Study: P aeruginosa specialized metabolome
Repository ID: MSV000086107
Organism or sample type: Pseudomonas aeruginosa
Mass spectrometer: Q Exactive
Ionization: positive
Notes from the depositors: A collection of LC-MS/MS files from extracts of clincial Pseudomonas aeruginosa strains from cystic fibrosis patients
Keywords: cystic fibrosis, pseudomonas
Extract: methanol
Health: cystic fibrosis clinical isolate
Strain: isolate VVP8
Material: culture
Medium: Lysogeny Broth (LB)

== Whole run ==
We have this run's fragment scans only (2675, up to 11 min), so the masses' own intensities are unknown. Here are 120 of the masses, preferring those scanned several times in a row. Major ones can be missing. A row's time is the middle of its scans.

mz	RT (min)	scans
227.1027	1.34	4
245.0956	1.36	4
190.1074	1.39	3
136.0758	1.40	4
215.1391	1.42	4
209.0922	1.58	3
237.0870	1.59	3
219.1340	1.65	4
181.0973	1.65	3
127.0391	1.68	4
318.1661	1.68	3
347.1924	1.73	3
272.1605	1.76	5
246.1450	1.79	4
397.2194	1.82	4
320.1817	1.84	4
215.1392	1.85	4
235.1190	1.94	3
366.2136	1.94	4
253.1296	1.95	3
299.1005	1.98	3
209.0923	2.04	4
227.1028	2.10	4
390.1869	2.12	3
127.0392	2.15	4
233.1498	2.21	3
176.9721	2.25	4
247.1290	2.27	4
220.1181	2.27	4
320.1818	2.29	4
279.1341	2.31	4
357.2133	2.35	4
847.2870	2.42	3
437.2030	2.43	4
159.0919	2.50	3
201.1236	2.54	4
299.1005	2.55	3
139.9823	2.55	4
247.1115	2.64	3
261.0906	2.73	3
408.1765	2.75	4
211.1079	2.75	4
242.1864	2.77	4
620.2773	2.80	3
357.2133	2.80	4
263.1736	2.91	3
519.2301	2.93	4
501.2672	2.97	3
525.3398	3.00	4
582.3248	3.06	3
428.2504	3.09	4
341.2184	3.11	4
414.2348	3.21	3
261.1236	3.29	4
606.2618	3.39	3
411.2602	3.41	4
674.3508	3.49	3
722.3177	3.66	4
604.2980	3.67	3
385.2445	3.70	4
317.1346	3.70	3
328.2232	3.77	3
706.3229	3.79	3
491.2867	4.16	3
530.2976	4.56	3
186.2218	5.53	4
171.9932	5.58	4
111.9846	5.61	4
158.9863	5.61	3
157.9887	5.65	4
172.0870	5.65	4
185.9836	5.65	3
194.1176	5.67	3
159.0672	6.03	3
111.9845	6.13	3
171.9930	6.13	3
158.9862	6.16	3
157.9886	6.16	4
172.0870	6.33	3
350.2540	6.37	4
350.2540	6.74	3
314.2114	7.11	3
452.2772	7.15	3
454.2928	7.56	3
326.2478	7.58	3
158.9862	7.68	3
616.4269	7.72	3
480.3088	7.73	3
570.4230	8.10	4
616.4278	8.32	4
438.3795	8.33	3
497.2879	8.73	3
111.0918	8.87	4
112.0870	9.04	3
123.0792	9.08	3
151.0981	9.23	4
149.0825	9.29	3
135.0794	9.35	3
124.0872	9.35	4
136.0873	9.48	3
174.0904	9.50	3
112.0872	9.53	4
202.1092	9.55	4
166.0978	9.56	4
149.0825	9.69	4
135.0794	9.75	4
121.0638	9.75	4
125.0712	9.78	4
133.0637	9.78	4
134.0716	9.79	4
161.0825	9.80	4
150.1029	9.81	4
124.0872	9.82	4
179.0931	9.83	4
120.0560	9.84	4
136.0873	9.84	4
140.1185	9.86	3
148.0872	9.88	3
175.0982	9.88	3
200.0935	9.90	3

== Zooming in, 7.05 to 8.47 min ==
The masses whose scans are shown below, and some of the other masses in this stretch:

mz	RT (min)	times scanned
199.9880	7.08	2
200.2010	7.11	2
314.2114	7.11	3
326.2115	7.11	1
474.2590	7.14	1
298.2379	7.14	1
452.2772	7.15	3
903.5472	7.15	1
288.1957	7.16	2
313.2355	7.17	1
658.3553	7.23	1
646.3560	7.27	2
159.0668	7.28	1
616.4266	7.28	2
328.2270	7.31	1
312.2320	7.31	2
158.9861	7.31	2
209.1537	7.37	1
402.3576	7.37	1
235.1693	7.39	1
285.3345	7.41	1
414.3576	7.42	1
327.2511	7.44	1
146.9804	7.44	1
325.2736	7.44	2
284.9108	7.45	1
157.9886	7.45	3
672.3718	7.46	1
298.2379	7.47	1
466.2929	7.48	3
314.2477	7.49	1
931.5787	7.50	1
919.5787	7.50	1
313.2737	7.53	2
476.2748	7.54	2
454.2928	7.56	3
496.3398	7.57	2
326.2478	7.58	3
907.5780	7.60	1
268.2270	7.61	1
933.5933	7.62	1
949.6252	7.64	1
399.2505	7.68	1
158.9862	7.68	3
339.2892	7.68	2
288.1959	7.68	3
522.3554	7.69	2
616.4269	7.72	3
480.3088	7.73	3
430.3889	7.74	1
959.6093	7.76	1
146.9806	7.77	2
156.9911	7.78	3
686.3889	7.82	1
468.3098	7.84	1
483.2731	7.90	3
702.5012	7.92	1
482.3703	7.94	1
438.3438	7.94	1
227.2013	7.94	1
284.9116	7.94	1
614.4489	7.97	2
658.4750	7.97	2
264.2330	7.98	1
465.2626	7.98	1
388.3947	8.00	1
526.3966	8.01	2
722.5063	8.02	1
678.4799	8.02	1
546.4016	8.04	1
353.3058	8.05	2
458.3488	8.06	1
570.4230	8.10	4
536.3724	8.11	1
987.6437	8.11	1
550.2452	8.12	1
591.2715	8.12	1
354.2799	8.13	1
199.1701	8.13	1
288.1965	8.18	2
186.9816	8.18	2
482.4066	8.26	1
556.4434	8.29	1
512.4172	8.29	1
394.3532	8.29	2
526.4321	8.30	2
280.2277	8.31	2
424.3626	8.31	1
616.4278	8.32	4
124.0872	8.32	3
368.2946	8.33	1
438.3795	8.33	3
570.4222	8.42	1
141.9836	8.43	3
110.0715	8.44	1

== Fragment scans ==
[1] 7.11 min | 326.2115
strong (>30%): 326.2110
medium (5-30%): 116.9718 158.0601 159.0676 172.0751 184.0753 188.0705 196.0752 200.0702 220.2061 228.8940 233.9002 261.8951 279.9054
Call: No confident match or formula.

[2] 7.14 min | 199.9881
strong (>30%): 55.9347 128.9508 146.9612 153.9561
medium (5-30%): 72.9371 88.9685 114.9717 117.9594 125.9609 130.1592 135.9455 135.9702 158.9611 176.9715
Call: Likely inorganic or metal-containing ion. (p = 0.80)

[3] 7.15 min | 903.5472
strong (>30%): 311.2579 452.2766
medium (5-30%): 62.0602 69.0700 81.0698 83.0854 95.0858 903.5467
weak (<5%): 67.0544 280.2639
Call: Probably LPE 16:1, C21H42NO7P, as [2M+H]+. This ion alone may not settle the call. (p = 0.84).
Peak assignments:
- 903.5467: precursor
- 452.2766: C21H43NO7P+
- 311.2579: C19H35O3+
- 280.2639: C18H34NO+
- 95.0858: C7H11+
- 83.0854: C6H11+
- 81.0698: C6H9+
- 69.0700: C5H9+
- 67.0544: C5H7+
- 62.0602: C2H8NO+

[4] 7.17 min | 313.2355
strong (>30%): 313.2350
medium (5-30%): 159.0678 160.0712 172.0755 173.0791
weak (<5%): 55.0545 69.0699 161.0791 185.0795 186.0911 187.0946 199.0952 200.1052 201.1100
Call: C21H30NO+; most likely C21H29NO as [M+H]+. No structure assigned. (p = 0.90) Likely class: Quinolines and derivatives. What was isolated is the M+1 isotope of that ion.

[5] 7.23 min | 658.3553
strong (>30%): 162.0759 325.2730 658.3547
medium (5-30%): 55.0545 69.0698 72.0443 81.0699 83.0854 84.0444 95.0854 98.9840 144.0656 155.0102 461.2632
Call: By mass alone: 162.0759 C6H12NO4+, 144.0656 C6H10NO3+, 95.0854 C7H11+, 84.0444 C4H6NO+, 83.0854 C6H11+, 81.0699 C6H9+, 72.0443 C3H6NO+, 69.0698 C5H9+, 55.0545 C4H7+. Tentative formulas, best first: C34H53NNaO10+ 0.12.

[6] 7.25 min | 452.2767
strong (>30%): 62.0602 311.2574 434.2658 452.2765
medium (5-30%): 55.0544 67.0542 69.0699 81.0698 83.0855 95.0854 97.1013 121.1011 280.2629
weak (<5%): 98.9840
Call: Comes out with scan 3, and the two masses fit one molecule, C21H42NO7P, as [2M+H]+ there and [M+H]+ here. lysophosphatidylethanolamine; LPE 16:1; C21H42NO7P; [M+H]+.
Peak assignments:
- 452.2765: precursor
- 434.2658: C21H41NO6P+ (loss of H2O)
- 311.2574: C19H35O3+
- 280.2629: C18H34NO+
- 121.1011: C9H13+
- 98.9840: H4O4P+
- 97.1013: C7H13+
- 95.0854: C7H11+
- 83.0855: C6H11+
- 81.0698: C6H9+
- 69.0699: C5H9+
- 67.0542: C5H7+
- 62.0602: C2H8NO+
- 55.0544: C4H7+

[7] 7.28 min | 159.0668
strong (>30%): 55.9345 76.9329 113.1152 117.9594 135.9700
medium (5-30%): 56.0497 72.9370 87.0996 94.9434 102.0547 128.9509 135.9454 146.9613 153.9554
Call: Likely inorganic or metal-containing ion. (p = 0.80)

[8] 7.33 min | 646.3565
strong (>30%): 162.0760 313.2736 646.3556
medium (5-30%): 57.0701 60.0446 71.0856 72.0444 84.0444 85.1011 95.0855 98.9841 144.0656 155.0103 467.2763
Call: Tentative formulas, best first: C28H57NO13P+ 0.82; C33H53NNaO10+ 0.12. If C28H57NO13P+: assigned ions: 467.2763 C22H44O8P+, 313.2736 C19H37O3+, 162.0760 C6H12NO4+, 155.0103 C3H8O5P+, 144.0656 C6H10NO3+, 98.9841 H4O4P+, 95.0855 C7H11+, 85.1011 C6H13+, 84.0444 C4H6NO+, 72.0444 C3H6NO+, 71.0856 C5H11+, 60.0446 C2H6NO+, 57.0701 C4H9+.

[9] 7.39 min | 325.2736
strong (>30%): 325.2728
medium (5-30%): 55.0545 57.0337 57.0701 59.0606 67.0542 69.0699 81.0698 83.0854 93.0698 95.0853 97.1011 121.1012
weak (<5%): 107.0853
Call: A weak lead: MG 17:1, C20H38O4, [M+H-H2O]+. (p = 0.74).
Peak assignments:
- 325.2728: precursor
- 121.1012: C9H13+
- 107.0853: C8H11+
- 97.1011: C7H13+
- 95.0853: C7H11+
- 93.0698: C7H9+
- 83.0854: C6H11+
- 81.0698: C6H9+
- 69.0699: C5H9+
- 67.0542: C5H7+
- 57.0701: C4H9+
- 57.0337: C3H5O+
- 55.0545: C4H7+

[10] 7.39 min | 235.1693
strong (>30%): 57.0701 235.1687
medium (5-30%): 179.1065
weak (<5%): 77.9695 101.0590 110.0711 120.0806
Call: Losses from the precursor: C4H8 to 179.1065. Tentative formulas, best first: C15H23O2+ 0.55. If C15H23O2+: peaks explained: 179.1065 C11H15O2+, 101.0590 C5H9O2+, 57.0701 C4H9+.

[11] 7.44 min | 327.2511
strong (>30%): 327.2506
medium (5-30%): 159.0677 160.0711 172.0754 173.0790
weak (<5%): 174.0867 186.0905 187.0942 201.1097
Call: Tentative composition C22H32NO+. What was isolated is the M+1 isotope of that ion.

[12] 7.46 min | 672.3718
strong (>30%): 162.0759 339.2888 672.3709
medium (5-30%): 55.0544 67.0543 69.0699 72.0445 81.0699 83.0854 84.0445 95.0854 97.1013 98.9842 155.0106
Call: By mass alone: 162.0759 C6H12NO4+, 97.1013 C7H13+, 95.0854 C7H11+, 84.0445 C4H6NO+, 83.0854 C6H11+, 81.0699 C6H9+, 72.0445 C3H6NO+, 69.0699 C5H9+, 67.0543 C5H7+, 55.0544 C4H7+. Tentative formulas, best first: C30H59NO13P+ 0.43; C35H55NNaO10+ 0.09.

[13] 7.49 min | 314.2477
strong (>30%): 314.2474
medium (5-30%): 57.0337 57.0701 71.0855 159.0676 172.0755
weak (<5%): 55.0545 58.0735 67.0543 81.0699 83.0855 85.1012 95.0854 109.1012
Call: Tentative composition C21H32NO+. (p = 0.80).
Peak assignments:
- 314.2474: precursor
- 172.0755: C11H10NO+
- 159.0676: C10H9NO+•
- 109.1012: C8H13+
- 95.0854: C7H11+
- 85.1012: C6H13+
- 83.0855: C6H11+
- 81.0699: C6H9+
- 71.0855: C5H11+
- 67.0543: C5H7+
- 57.0701: C4H9+
- 57.0337: C3H5O+
- 55.0545: C4H7+

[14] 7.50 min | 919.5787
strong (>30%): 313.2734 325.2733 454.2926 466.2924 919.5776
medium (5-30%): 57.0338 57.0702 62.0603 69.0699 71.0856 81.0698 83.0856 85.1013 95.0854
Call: By mass alone: 95.0854 C7H11+, 85.1013 C6H13+, 83.0856 C6H11+, 81.0698 C6H9+, 71.0856 C5H11+, 69.0699 C5H9+, 62.0603 C2H8NO+, 57.0702 C4H9+, 57.0338 C3H5O+.

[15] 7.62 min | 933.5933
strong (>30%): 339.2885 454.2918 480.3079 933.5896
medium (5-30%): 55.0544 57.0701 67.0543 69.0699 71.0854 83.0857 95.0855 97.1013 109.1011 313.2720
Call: By mass alone: 109.1011 C8H13+, 97.1013 C7H13+, 95.0855 C7H11+, 83.0857 C6H11+, 71.0854 C5H11+, 69.0699 C5H9+, 67.0543 C5H7+, 57.0701 C4H9+, 55.0544 C4H7+.

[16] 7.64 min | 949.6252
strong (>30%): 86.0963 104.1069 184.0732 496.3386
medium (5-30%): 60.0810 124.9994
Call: By mass alone: 104.1069 C5H14NO+, 86.0963 C5H12N+, 60.0810 C3H10N+. Often a marker: 104.1069 (choline); isomers are possible.

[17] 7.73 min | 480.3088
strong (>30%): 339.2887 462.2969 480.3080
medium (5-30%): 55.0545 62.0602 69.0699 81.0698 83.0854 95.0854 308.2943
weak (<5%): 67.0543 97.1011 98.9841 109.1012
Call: lysophosphatidylethanolamine; LPE 18:1; C23H46NO7P; [M+H]+. The chain is known only by its carbons and double bonds.
Peak assignments:
- 480.3080: precursor
- 462.2969: C23H45NO6P+ (loss of H2O)
- 339.2887: C21H39O3+
- 308.2943: C20H38NO+
- 109.1012: C8H13+
- 98.9841: H4O4P+
- 97.1011: C7H13+
- 95.0854: C7H11+
- 83.0854: C6H11+
- 81.0698: C6H9+
- 69.0699: C5H9+
- 67.0543: C5H7+
- 62.0602: C2H8NO+
- 55.0545: C4H7+

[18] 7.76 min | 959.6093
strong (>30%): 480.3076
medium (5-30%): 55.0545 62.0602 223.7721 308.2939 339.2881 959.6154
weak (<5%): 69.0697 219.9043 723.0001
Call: Elutes with scan 17, and the two masses fit one molecule, C23H46NO7P, as [M+H]+ there and [2M+H]+ here. So this ion is probably C46H93N2O14P2+.
Peak assignments:
- 959.6154: precursor
- 480.3076: C23H47NO7P+
- 339.2881: C21H39O3+
- 308.2939: C20H38NO+
- 69.0697: C5H9+
- 62.0602: C2H8NO+
- 55.0545: C4H7+

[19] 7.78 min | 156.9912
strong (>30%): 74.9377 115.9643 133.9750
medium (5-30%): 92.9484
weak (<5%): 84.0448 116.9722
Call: Likely inorganic or metal-containing ion. (p = 0.80)

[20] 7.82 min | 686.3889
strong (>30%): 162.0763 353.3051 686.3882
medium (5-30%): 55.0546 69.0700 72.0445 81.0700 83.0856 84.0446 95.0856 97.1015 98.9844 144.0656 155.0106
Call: By mass alone: 162.0763 C6H12NO4+, 144.0656 C6H10NO3+, 97.1015 C7H13+, 95.0856 C7H11+, 84.0446 C4H6NO+, 83.0856 C6H11+, 81.0700 C6H9+, 72.0445 C3H6NO+, 69.0700 C5H9+, 55.0546 C4H7+. Tentative formulas, best first: C31H61NO13P+ 0.22.

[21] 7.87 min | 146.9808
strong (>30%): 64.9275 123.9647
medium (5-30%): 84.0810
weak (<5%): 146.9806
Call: Likely inorganic or metal-containing ion. (p = 0.80)

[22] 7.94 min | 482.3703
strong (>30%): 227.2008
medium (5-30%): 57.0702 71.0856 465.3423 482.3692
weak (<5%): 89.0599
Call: Tentatively CCCCCCCCCCCC(=O)OCCOCCOCCOCCOCCOCCO or a related isomer (C24H48O8, [M+NH4]+). (p = 0.68). Likely class: Fatty Acyls.
Peak assignments:
- 482.3692: precursor
- 465.3423: C24H49O8+ (loss of NH3)
- 227.2008: C14H27O2+
- 89.0599: C4H9O2+
- 71.0856: C5H11+
- 57.0702: C4H9+

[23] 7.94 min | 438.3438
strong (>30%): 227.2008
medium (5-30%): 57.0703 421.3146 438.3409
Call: [M+NH4]+ of C22H44O7; probably CCCCCCCCCCCC(=O)OCCOCCOCCOCCOCCO or a near isomer. (p = 0.73). Likely class: Fatty Acyls.
Peak assignments:
- 438.3409: precursor
- 421.3146: C22H45O7+ (loss of NH3)
- 227.2008: C14H27O2+
- 57.0703: C4H9+

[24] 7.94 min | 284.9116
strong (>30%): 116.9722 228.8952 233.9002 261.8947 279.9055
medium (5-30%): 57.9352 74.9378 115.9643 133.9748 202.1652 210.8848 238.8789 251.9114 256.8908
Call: Likely inorganic or metal-containing ion. (p = 0.80)

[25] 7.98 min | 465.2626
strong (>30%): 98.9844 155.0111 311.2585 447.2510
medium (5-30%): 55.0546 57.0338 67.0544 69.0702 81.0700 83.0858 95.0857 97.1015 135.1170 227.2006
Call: A weak lead: LPG 16:1, C22H43O9P, [M+H-H2O]+. (p = 0.58).
Peak assignments:
- 447.2510: C22H40O7P+ (loss of H2O)
- 311.2585: C19H35O3+
- 227.2006: C14H27O2+
- 155.0111: C3H8O5P+
- 135.1170: C10H15+
- 98.9844: H4O4P+
- 97.1015: C7H13+
- 95.0857: C7H11+
- 83.0858: C6H11+
- 81.0700: C6H9+
- 69.0702: C5H9+
- 67.0544: C5H7+
- 57.0338: C3H5O+
- 55.0546: C4H7+

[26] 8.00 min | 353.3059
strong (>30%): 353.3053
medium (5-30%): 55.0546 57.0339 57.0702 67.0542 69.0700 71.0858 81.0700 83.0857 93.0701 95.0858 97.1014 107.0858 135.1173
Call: Probably MG 19:1, C22H42O4, as [M+H-H2O]+. (p = 0.83).
Peak assignments:
- 353.3053: precursor
- 135.1173: C10H15+
- 107.0858: C8H11+
- 97.1014: C7H13+
- 95.0858: C7H11+
- 93.0701: C7H9+
- 83.0857: C6H11+
- 81.0700: C6H9+
- 71.0858: C5H11+
- 69.0700: C5H9+
- 67.0542: C5H7+
- 57.0702: C4H9+
- 57.0339: C3H5O+
- 55.0546: C4H7+

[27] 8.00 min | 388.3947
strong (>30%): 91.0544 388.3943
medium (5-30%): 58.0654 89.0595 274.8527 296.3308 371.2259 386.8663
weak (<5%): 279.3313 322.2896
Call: [M]+ of C27H50N; probably N-Benzyldimethylstearyl ammonium, CCCCCCCCCCCCCCCCCC[N+](C)(C)Cc1ccccc1 or a near isomer. (p = 0.76). Likely class: Benzene and substituted derivatives.
Peak assignments:
- 388.3943: precursor
- 296.3308: C20H42N+ (loss of C7H8)
- 91.0544: C7H7+
- 58.0654: C3H8N+

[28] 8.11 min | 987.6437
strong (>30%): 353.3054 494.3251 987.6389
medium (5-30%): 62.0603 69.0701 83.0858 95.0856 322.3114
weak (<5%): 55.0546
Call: Tentative composition C48H97N2O14P2+. (p = 0.83).
Peak assignments:
- 987.6389: precursor
- 353.3054: C22H41O3+
- 322.3114: C21H40NO+
- 95.0856: C7H11+
- 83.0858: C6H11+
- 69.0701: C5H9+
- 62.0603: C2H8NO+
- 55.0546: C4H7+

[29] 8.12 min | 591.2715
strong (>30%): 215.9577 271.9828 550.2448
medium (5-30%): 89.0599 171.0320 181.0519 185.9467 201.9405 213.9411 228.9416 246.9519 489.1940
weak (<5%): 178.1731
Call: By mass alone: 89.0599 C4H9O2+. Tentative formulas, best first: C28H44N2NaO8S+ 0.41.

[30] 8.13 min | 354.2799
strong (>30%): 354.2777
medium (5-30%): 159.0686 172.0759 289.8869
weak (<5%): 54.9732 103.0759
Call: Tentative composition C24H36NO+. (p = 0.81). Likely class: Quinolines and derivatives.
Peak assignments:
- 354.2777: precursor
- 172.0759: C11H10NO+
- 159.0686: C10H9NO+•

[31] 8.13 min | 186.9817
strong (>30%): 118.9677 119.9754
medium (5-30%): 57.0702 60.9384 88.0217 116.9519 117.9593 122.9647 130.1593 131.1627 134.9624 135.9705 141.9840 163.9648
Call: Likely inorganic or metal-containing ion. (p = 0.80)

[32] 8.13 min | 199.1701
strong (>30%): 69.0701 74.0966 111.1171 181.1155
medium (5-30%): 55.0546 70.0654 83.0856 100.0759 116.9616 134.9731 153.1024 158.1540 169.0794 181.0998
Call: C12H23O2+; most likely C12H22O2 as [M+H]+. No structure assigned. Some main peaks are unassigned, so the spectrum may be mixed.

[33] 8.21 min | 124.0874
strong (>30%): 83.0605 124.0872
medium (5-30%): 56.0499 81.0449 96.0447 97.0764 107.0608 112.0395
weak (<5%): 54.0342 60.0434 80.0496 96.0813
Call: Tentative composition C6H10N3+. (p = 0.88).
Peak assignments:
- 124.0872: precursor
- 107.0608: C6H7N2+ (loss of NH3)
- 97.0764: C5H9N2+ (loss of HCN)
- 83.0605: C4H7N2+ (loss of C2H3N)
- 81.0449: C4H5N2+ (loss of C2H5N)
- 80.0496: C5H6N+ (loss of CH4N2)
- 56.0499: C3H6N+ (loss of C3H4N2)
- 54.0342: C3H4N+ (loss of C3H6N2)

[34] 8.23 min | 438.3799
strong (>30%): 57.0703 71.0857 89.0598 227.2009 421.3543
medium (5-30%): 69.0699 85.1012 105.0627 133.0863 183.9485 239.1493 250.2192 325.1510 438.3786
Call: C23H52NO6+; most likely C23H48O6 as [M+NH4]+. No structure assigned. (p = 0.92). Likely class: Organooxygen compounds.
Peak assignments:
- 438.3786: precursor
- 239.1493: C10H23O6+
- 227.2009: C14H27O2+
- 85.1012: C6H13+
- 71.0857: C5H11+
- 69.0699: C5H9+
- 57.0703: C4H9+

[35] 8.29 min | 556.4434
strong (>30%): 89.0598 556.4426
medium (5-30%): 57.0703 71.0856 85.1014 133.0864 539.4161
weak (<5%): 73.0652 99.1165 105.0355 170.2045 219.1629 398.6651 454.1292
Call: [M+NH4]+ of C28H58O9; probably Octaethylene glycol monododecyl ether, CCCCCCCCCCCCOCCOCCOCCOCCOCCOCCOCCOCCO or a near isomer. (p = 0.72). Likely class: Organooxygen compounds.
Peak assignments:
- 556.4426: precursor
- 539.4161: C28H59O9+ (loss of NH3)
- 133.0864: C6H13O3+
- 99.1165: C7H15+
- 89.0598: C4H9O2+
- 85.1014: C6H13+
- 73.0652: C4H9O+
- 71.0856: C5H11+
- 57.0703: C4H9+

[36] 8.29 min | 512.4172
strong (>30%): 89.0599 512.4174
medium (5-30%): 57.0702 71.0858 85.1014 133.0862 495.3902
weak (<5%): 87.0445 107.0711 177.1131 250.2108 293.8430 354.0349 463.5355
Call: Tentatively Dodecylheptaglycol, CCCCCCCCCCCCOCCOCCOCCOCCOCCOCCOCCO or a related isomer (C26H54O8, [M+NH4]+). (p = 0.51). Likely class: Organooxygen compounds.
Peak assignments:
- 512.4174: precursor
- 495.3902: C26H55O8+ (loss of NH3)
- 133.0862: C6H13O3+
- 107.0711: C4H11O3+
- 89.0599: C4H9O2+
- 87.0445: C4H7O2+
- 85.1014: C6H13+
- 71.0858: C5H11+
- 57.0702: C4H9+

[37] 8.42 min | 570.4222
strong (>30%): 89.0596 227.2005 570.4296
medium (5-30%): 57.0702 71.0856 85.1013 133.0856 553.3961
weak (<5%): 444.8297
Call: [M+NH4]+ of C28H56O10; probably CCCCCCCCCCCC(=O)OCCOCCOCCOCCOCCOCCOCCOCCO or a near isomer. (p = 0.77).
Peak assignments:
- 553.3961: C28H57O10+ (loss of NH3)
- 227.2005: C14H27O2+
- 133.0856: C6H13O3+
- 89.0596: C4H9O2+
- 85.1013: C6H13+
- 71.0856: C5H11+
- 57.0702: C4H9+

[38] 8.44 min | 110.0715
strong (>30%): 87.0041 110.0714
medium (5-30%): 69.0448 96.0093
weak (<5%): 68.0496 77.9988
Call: C5H8N3+; most likely C5H7N3 as [M+H]+. No structure assigned. Some main peaks are unassigned, so the spectrum may be mixed.

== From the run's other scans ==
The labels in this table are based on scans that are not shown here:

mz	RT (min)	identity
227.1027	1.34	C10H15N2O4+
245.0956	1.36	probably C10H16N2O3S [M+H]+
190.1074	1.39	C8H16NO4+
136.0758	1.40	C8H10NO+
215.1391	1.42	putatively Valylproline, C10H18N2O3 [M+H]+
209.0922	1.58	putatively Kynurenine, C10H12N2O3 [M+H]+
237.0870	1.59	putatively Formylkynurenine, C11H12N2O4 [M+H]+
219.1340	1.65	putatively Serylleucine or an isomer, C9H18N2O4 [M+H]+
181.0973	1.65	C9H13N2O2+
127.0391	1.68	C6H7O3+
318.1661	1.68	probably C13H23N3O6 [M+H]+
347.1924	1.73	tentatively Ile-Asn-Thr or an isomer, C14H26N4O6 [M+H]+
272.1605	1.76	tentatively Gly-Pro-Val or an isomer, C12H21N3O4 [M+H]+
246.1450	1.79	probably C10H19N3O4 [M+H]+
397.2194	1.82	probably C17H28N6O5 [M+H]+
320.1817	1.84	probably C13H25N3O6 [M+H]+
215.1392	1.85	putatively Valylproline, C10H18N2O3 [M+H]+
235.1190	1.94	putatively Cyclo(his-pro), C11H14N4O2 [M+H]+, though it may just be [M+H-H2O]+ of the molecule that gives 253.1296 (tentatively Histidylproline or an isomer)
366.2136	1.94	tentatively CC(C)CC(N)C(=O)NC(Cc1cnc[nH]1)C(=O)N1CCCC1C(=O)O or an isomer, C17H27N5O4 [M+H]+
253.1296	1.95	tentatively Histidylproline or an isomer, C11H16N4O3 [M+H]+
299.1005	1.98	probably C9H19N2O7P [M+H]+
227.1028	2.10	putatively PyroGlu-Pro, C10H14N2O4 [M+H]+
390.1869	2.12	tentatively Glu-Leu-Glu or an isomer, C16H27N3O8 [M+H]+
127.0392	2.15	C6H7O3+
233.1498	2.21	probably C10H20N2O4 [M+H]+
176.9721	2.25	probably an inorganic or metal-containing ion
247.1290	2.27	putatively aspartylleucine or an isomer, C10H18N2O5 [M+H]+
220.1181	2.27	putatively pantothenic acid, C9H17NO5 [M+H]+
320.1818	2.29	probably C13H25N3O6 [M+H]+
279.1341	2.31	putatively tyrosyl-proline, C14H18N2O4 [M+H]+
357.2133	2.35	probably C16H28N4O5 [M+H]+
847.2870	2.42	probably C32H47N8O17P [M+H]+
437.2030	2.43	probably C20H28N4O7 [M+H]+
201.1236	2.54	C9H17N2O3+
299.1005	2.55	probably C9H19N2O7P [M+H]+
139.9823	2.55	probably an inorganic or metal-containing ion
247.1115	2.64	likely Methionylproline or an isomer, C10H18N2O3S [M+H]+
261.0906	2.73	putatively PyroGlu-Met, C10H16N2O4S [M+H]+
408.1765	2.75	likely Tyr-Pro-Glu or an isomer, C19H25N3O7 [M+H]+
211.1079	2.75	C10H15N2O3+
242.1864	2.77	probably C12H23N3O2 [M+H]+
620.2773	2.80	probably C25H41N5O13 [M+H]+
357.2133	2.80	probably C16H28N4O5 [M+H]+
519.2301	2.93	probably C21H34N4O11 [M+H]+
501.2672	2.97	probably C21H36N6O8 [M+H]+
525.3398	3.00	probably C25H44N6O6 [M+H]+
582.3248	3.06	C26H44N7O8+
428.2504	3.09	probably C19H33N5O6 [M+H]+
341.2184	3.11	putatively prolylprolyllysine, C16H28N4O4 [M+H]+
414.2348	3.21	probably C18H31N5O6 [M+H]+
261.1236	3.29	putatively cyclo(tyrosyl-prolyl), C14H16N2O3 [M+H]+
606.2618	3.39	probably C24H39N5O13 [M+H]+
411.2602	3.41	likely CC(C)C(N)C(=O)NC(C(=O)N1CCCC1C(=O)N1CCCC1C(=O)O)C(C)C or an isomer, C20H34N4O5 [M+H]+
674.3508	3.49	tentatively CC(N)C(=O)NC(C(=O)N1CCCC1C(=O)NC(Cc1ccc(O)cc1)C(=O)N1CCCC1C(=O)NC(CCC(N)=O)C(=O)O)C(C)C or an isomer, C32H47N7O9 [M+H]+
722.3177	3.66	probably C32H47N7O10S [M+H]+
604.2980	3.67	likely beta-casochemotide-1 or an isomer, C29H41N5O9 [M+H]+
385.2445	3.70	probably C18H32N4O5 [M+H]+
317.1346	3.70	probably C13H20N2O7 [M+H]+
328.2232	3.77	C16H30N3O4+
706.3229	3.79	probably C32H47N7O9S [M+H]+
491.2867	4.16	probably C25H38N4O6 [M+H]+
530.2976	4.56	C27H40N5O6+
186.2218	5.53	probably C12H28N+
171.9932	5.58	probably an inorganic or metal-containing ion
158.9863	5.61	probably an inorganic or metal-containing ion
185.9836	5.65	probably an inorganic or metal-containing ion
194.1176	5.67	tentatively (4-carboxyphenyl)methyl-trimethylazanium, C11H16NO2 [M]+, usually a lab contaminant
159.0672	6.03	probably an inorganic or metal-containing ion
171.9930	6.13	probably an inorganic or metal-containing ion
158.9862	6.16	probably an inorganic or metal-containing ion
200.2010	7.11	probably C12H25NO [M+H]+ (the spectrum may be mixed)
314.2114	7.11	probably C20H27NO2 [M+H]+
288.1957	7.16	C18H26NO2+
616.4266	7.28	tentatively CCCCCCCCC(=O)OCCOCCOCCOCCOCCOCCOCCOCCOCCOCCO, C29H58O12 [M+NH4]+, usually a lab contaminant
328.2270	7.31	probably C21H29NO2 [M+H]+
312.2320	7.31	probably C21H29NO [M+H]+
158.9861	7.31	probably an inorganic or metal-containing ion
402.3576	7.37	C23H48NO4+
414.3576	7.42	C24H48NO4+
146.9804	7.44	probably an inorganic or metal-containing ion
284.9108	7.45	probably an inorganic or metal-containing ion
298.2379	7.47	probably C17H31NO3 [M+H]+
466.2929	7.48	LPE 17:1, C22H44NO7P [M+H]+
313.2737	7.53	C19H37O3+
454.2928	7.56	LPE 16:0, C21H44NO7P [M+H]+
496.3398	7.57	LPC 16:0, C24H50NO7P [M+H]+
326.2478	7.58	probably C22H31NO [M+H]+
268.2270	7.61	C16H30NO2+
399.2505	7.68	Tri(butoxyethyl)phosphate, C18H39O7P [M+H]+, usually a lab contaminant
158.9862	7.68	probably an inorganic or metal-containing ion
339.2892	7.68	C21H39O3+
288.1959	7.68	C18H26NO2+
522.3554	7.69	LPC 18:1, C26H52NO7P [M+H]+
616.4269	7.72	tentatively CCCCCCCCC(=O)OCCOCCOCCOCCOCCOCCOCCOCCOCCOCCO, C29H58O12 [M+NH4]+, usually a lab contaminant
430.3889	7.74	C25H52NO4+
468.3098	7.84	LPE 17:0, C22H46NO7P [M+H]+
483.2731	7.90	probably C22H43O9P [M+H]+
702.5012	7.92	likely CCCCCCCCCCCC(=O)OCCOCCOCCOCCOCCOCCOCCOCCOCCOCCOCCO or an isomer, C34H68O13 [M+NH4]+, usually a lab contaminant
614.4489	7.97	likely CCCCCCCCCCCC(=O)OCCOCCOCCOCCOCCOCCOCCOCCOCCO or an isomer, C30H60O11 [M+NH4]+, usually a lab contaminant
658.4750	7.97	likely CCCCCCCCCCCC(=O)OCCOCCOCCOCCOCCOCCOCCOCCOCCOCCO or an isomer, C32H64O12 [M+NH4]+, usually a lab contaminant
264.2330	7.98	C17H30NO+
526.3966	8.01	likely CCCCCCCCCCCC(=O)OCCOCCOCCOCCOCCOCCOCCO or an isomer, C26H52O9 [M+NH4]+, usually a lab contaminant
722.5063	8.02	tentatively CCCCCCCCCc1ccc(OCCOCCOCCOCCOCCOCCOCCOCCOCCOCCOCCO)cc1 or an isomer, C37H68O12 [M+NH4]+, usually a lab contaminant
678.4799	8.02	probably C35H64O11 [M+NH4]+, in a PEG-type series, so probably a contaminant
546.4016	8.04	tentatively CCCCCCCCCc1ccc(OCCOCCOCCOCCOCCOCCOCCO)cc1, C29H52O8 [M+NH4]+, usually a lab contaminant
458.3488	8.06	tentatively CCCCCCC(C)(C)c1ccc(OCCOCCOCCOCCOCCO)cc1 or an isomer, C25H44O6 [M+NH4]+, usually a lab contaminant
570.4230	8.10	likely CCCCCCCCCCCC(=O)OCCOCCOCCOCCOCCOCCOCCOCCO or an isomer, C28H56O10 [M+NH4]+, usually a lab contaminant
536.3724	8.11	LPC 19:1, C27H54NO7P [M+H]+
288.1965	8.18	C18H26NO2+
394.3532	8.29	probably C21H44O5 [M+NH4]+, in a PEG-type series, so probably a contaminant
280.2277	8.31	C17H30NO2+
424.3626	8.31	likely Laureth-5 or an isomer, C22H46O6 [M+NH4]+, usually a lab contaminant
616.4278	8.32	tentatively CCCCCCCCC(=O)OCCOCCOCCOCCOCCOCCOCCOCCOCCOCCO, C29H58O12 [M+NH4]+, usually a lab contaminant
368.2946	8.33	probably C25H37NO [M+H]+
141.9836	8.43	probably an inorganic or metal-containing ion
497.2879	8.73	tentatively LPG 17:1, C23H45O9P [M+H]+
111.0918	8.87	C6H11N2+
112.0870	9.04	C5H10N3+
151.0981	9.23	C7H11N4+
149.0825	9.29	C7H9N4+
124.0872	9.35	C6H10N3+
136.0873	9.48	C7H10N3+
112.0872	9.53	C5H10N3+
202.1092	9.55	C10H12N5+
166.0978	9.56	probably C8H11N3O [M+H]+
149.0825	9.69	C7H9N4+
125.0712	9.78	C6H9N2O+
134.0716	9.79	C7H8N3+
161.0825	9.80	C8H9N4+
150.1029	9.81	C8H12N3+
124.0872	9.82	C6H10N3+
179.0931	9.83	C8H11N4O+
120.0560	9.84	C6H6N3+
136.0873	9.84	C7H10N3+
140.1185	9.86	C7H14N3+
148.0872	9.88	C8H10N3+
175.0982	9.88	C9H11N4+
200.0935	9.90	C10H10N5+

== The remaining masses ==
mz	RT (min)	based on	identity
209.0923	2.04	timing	probably [M+H-H2O]+ of the molecule that gives 227.1028 (putatively PyroGlu-Pro)
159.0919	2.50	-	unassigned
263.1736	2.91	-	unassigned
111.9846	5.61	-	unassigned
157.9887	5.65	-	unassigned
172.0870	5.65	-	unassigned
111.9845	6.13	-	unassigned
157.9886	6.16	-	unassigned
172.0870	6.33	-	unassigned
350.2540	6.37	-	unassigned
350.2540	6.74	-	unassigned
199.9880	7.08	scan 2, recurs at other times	probably an inorganic or metal-containing ion (perhaps background, or a peak's tail)
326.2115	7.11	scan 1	unassigned
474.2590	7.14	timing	probably [M+Na]+ of the molecule that gives 452.2772 (LPE 16:1)
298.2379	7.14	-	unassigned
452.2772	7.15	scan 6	LPE 16:1, C21H42NO7P [M+H]+
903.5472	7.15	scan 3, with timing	probably [2M+H]+ of the molecule that gives 452.2772 (LPE 16:1)
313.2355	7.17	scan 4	perhaps an isotope peak of C21H30NO+
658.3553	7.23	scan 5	unassigned
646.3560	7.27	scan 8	unassigned
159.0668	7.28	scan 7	probably an inorganic or metal-containing ion
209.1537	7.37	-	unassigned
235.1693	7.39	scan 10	unassigned
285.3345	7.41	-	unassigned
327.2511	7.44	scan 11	perhaps an isotope peak of C22H32NO+
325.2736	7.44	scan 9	tentatively MG 17:1, C20H38O4 [M+H-H2O]+
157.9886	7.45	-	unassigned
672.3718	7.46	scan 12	unassigned
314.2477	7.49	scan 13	tentatively C21H32NO+
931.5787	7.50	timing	probably [2M+H]+ of the molecule that gives 466.2929 (LPE 17:1)
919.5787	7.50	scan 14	unassigned
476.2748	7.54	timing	probably [M+Na]+ of the molecule that gives 454.2928 (LPE 16:0)
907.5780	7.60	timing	probably [2M+H]+ of the molecule that gives 454.2928 (LPE 16:0)
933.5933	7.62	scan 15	unassigned
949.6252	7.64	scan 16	unassigned
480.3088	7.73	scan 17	LPE 18:1, C23H46NO7P [M+H]+
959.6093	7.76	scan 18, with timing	probably [2M+H]+ of the molecule that gives 480.3088 (LPE 18:1)
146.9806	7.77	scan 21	probably an inorganic or metal-containing ion
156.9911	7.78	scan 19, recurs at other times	probably an inorganic or metal-containing ion (perhaps background, or a peak's tail)
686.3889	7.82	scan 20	unassigned
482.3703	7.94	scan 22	tentatively CCCCCCCCCCCC(=O)OCCOCCOCCOCCOCCOCCO or an isomer, C24H48O8 [M+NH4]+, usually a lab contaminant
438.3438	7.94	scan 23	likely CCCCCCCCCCCC(=O)OCCOCCOCCOCCOCCO or an isomer, C22H44O7 [M+NH4]+, usually a lab contaminant
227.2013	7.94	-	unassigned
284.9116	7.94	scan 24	probably an inorganic or metal-containing ion
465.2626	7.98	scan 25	tentatively LPG 16:1, C22H43O9P [M+H-H2O]+
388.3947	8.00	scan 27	likely N-Benzyldimethylstearyl ammonium or an isomer, C27H50N [M]+, usually a lab contaminant
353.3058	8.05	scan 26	likely MG 19:1, C22H42O4 [M+H-H2O]+
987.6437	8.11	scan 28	tentatively C48H97N2O14P2+
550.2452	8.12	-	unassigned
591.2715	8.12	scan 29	unassigned
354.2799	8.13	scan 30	tentatively C24H36NO+
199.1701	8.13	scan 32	probably C12H22O2 [M+H]+ (the spectrum may be mixed)
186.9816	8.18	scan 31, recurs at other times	probably an inorganic or metal-containing ion (perhaps background, or a peak's tail)
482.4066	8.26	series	probably an ethoxylated polymer, one of a series 44.026 Da apart in neutral mass
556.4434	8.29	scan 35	likely Octaethylene glycol monododecyl ether or an isomer, C28H58O9 [M+NH4]+, usually a lab contaminant
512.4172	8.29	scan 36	tentatively Dodecylheptaglycol or an isomer, C26H54O8 [M+NH4]+, usually a lab contaminant
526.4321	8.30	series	probably an ethoxylated polymer, one of a series 44.026 Da apart in neutral mass
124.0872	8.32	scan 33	tentatively C6H10N3+
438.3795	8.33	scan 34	probably C23H48O6 [M+NH4]+, in a PEG-type series, so probably a contaminant
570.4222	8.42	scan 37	likely CCCCCCCCCCCC(=O)OCCOCCOCCOCCOCCOCCOCCOCCO or an isomer, C28H56O10 [M+NH4]+, usually a lab contaminant
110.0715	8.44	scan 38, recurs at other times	probably C5H7N3 [M+H]+ (the spectrum may be mixed) (perhaps background, or a peak's tail)
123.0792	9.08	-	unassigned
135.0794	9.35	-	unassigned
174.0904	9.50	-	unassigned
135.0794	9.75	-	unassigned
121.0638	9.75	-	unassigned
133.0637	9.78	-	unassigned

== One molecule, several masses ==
- At 2.10 min, 2 masses probably come from one molecule, putatively PyroGlu-Pro (C10H14N2O4): 227.1028 [M+H]+ and 209.0923 [M+H-H2O]+.
- At 7.15 min, 3 masses probably come from one molecule, LPE 16:1 (C21H42NO7P): 452.2772 [M+H]+, 474.2590 [M+Na]+ and 903.5472 [2M+H]+.
- At 7.48 min, 2 masses probably come from one molecule, LPE 17:1 (C22H44NO7P): 466.2929 [M+H]+ and 931.5787 [2M+H]+.
- At 7.56 min, 3 masses probably come from one molecule, LPE 16:0 (C21H44NO7P): 454.2928 [M+H]+, 476.2748 [M+Na]+ and 907.5780 [2M+H]+.
- At 7.73 min, 2 masses probably come from one molecule, LPE 18:1 (C23H46NO7P): 480.3088 [M+H]+ and 959.6093 [2M+H]+.